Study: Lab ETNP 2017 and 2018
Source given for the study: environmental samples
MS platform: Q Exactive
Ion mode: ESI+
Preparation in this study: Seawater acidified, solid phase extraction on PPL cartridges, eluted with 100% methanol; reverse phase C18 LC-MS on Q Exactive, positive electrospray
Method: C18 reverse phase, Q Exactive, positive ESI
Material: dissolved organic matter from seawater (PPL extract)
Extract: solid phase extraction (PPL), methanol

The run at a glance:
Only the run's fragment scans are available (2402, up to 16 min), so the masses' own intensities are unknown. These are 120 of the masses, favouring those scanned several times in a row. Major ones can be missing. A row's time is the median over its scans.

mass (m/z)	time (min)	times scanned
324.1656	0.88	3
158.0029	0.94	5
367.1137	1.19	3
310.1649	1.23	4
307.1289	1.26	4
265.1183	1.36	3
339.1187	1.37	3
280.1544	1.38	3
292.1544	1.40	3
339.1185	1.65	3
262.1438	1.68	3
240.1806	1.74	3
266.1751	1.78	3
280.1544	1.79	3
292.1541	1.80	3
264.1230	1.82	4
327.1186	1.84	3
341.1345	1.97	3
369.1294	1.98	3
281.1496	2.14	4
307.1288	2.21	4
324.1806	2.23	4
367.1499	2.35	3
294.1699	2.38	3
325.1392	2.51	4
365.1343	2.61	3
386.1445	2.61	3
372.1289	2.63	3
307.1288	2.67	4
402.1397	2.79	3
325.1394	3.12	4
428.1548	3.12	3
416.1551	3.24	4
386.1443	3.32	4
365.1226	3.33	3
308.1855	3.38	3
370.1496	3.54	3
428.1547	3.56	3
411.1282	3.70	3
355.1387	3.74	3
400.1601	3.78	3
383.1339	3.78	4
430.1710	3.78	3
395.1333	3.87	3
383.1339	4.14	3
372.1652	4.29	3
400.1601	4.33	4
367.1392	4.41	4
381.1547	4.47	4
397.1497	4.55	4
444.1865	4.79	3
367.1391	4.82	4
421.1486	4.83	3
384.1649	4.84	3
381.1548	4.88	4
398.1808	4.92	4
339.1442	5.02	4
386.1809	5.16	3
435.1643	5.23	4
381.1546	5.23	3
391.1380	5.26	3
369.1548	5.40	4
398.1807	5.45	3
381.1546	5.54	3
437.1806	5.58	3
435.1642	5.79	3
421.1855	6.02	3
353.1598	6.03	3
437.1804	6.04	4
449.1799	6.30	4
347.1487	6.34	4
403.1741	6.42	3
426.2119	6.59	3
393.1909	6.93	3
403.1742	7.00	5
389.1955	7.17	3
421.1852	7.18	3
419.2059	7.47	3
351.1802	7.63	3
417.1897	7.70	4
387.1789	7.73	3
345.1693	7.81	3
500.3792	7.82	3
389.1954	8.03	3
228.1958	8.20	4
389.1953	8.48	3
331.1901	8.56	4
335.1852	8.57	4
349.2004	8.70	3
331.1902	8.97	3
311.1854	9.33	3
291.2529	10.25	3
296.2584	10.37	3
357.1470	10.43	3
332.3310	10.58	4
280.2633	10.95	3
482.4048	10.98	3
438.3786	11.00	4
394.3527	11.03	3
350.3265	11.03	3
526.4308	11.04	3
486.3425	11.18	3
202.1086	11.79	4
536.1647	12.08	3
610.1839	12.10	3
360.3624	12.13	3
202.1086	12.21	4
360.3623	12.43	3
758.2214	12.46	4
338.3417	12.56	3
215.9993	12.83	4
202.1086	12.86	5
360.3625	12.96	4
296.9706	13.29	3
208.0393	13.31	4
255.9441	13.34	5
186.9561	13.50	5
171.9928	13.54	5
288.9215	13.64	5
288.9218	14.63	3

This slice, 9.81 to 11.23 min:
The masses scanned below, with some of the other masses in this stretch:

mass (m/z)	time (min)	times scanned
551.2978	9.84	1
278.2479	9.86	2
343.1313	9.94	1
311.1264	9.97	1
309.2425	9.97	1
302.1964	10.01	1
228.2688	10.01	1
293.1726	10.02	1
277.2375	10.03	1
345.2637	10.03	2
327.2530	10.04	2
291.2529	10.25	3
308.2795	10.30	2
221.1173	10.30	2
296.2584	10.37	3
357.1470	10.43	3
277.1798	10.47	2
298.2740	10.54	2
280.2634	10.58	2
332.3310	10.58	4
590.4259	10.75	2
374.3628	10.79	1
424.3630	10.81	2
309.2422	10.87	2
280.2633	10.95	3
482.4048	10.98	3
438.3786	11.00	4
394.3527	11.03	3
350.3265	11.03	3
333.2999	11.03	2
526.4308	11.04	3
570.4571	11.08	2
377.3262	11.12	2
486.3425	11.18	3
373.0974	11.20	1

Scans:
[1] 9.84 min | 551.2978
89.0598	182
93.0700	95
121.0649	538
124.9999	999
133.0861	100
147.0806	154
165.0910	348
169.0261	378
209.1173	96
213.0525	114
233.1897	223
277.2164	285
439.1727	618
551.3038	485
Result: Likely formula C26H47O10P ([M+H]+, ion C26H48O10P+). Confidence 0.94.
Structure candidates for C26H47O10P [M+H]+, most likely first:
  0.15 CC(C)(C)CC(C)(C)c1ccc(OCCOCCOCCOCCOCCOCCOP(=O)(O)O)cc1 (in silico)
  0.85 not listed
Peak formulas, by exact mass:
  89.0598 C4H9O2+
  93.0700 C7H9+
  121.0649 C8H9O+
  124.9999 C2H6O4P+
  133.0861 C6H13O3+
  147.0806 C10H11O+
  165.0910 C10H13O2+
  169.0261 C4H10O5P+
  209.1173 C12H17O3+
  213.0525 C6H14O6P+
  233.1897 C16H25O+
  277.2164 C18H29O2+
  439.1727 C18H32O10P+
  551.3038 C26H48O10P+ precursor

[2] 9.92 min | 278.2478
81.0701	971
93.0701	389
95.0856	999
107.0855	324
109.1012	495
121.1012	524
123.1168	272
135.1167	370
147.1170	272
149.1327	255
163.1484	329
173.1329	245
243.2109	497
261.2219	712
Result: Probably FA 18:3 amide, C18H31NO, as [M+H]+. Confidence 0.76.
Peak formulas, by exact mass:
  81.0701 C6H9+
  93.0701 C7H9+
  95.0856 C7H11+
  107.0855 C8H11+
  109.1012 C8H13+
  121.1012 C9H13+
  123.1168 C9H15+
  135.1167 C10H15+
  147.1170 C11H15+
  149.1327 C11H17+
  163.1484 C12H19+
  243.2109 C18H27+
  261.2219 C18H29O+

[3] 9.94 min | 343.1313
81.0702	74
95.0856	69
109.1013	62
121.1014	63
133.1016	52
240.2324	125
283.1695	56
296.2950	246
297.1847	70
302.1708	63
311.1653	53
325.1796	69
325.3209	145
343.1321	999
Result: By mass alone: 133.1016 C10H13+, 121.1014 C9H13+, 109.1013 C8H13+, 95.0856 C7H11+, 81.0702 C6H9+.

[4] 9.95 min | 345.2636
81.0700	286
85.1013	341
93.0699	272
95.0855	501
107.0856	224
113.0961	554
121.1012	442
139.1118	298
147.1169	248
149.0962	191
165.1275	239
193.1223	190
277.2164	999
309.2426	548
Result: Tentatively the lipid FA 18:1;O3 methyl ester (C19H36O5, [M+H]+). Confidence 0.54.
Peak formulas, by exact mass:
  81.0700 C6H9+
  85.1013 C6H13+
  93.0699 C7H9+
  95.0855 C7H11+
  107.0856 C8H11+
  113.0961 C7H13O+
  121.1012 C9H13+
  139.1118 C9H15O+
  147.1169 C11H15+
  149.0962 C10H13O+
  165.1275 C11H17O+
  277.2164 C18H29O2+
  309.2426 C19H33O3+

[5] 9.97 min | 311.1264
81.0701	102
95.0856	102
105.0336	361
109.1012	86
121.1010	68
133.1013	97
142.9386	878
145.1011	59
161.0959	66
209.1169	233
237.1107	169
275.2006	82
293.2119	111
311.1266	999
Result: By mass alone: 145.1011 C11H13+, 133.1013 C10H13+, 121.1010 C9H13+, 109.1012 C8H13+, 95.0856 C7H11+, 81.0701 C6H9+.

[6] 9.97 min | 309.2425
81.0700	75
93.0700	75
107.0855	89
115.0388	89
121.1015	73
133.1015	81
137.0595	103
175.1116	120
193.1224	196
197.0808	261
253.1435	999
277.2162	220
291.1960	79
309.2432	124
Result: Appears at about the same time as scan 4, and together they fit one molecule, C19H36O5, as [M+H]+ there and [M+H-2H2O]+ here. So this ion is probably C19H33O3+.

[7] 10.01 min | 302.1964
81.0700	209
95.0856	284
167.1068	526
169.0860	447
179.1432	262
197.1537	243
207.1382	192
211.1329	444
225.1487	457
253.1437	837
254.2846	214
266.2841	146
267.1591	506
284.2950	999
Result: Likely formula C15H24O5 ([M+NH4]+, ion C15H28NO5+). Confidence 0.96.
Peak formulas, by exact mass:
  81.0700 C6H9+
  95.0856 C7H11+
  167.1068 C10H15O2+
  169.0860 C9H13O3+
  179.1432 C12H19O+
  197.1537 C12H21O2+
  207.1382 C13H19O2+
  211.1329 C12H19O3+
  225.1487 C13H21O3+
  253.1437 C14H21O4+
  267.1591 C15H23O4+

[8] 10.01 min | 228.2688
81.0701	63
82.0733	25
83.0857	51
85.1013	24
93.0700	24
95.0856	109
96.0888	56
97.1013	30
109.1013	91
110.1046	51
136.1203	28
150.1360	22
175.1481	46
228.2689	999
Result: Ion formula C15H34N+; adduct and structure open.

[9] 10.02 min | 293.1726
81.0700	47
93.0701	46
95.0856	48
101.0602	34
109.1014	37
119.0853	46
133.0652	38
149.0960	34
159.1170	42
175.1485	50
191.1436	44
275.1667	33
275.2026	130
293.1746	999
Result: By mass alone: 149.0960 C10H13O+, 119.0853 C9H11+, 109.1014 C8H13+, 101.0602 C5H9O2+, 95.0856 C7H11+, 93.0701 C7H9+, 81.0700 C6H9+.

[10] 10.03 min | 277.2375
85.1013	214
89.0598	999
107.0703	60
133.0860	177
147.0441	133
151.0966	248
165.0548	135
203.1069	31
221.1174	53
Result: Tentatively 2-[2-(2-nonoxyethoxy)ethoxy]ethanol, CCCCCCCCCOCCOCCOCCO (C15H32O4, [M+H]+). Confidence 0.62. Class: Organooxygen compounds.
Structure candidates for C15H32O4 [M+H]+, most likely first:
  0.62 2-[2-(2-nonoxyethoxy)ethoxy]ethanol, CCCCCCCCCOCCOCCOCCO
  0.38 not listed
Peak formulas, by exact mass:
  85.1013 C6H13+
  107.0703 C4H11O3+
  151.0966 C6H15O4+

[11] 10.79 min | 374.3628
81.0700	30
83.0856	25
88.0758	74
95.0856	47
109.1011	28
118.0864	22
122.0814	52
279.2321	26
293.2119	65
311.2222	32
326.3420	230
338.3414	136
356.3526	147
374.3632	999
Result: Likely formula C22H47NO3 ([M+H]+, ion C22H48NO3+). Confidence 0.95.
Peak formulas, by exact mass:
  81.0700 C6H9+
  83.0856 C6H11+
  88.0758 C4H10NO+
  95.0856 C7H11+
  109.1011 C8H13+
  118.0864 C5H12NO2+
  122.0814 C4H12NO3+
  326.3420 C21H44NO+
  338.3414 C22H44NO+
  356.3526 C22H46NO2+
  374.3632 C22H48NO3+ precursor

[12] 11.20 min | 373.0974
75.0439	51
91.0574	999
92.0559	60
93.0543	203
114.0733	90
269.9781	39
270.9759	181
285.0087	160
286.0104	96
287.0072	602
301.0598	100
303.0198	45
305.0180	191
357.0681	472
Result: By mass alone: 93.0543 C3H9O3+, 75.0439 C3H7O2+.

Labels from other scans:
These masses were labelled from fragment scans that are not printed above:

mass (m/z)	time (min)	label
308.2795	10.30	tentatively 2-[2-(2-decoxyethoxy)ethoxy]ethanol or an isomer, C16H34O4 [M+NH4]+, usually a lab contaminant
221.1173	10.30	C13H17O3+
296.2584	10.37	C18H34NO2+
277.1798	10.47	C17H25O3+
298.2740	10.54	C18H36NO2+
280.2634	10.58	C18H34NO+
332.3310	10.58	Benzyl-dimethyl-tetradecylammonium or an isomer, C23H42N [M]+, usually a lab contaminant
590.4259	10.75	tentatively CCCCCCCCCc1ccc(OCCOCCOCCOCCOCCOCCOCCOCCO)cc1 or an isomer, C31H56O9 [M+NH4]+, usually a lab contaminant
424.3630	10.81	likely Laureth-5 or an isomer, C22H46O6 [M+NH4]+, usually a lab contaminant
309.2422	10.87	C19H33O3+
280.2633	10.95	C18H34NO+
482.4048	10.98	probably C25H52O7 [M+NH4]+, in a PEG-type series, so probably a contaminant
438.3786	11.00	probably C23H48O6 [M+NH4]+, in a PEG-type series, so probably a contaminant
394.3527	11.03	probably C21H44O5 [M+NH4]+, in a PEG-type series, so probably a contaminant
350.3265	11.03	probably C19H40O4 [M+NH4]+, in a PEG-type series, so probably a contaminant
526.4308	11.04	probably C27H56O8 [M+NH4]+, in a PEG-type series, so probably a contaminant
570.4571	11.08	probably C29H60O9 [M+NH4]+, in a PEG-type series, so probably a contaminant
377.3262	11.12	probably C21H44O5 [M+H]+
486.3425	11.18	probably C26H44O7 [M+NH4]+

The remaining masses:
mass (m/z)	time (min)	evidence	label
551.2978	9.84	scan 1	probably C26H47O10P [M+H]+
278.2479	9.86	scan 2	likely FA 18:3 amide, C18H31NO [M+H]+
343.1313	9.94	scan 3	unassigned
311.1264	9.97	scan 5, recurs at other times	unassigned (perhaps background, or a peak's tail)
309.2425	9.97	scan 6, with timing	probably [M+H-2H2O]+ of the molecule that gives 345.2637 (tentatively FA 18:1;O3 methyl ester)
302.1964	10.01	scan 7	probably C15H24O5 [M+NH4]+
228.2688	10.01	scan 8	probably C15H34N+
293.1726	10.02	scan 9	unassigned
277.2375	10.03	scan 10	tentatively 2-[2-(2-nonoxyethoxy)ethoxy]ethanol, C15H32O4 [M+H]+, usually a lab contaminant
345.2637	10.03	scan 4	tentatively FA 18:1;O3 methyl ester, C19H36O5 [M+H]+
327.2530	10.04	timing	probably [M+H-H2O]+ of the molecule that gives 345.2637 (tentatively FA 18:1;O3 methyl ester)
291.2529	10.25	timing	probably [M+H]+ of the molecule that gives 308.2795 (tentatively 2-[2-(2-decoxyethoxy)ethoxy]ethanol or an isomer), usually a lab contaminant
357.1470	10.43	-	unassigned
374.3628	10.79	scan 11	probably C22H47NO3 [M+H]+
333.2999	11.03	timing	probably [M+H]+ of the molecule that gives 350.3265 (C19H40O4), in a PEG-type series, so probably a contaminant
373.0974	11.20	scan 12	unassigned

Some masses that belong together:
- At 10.03 min, 3 masses probably come from one molecule, tentatively FA 18:1;O3 methyl ester (C19H36O5): 345.2637 [M+H]+, 327.2530 [M+H-H2O]+ and 309.2425 [M+H-2H2O]+.
- At 10.30 min, 2 masses probably come from one molecule, tentatively 2-[2-(2-decoxyethoxy)ethoxy]ethanol or an isomer (C16H34O4), usually a lab contaminant: 308.2795 [M+NH4]+ and 291.2529 [M+H]+.
- At 11.03 min, 2 masses probably come from one molecule, C19H40O4, in a PEG-type series, so probably a contaminant: 350.3265 [M+NH4]+ and 333.2999 [M+H]+.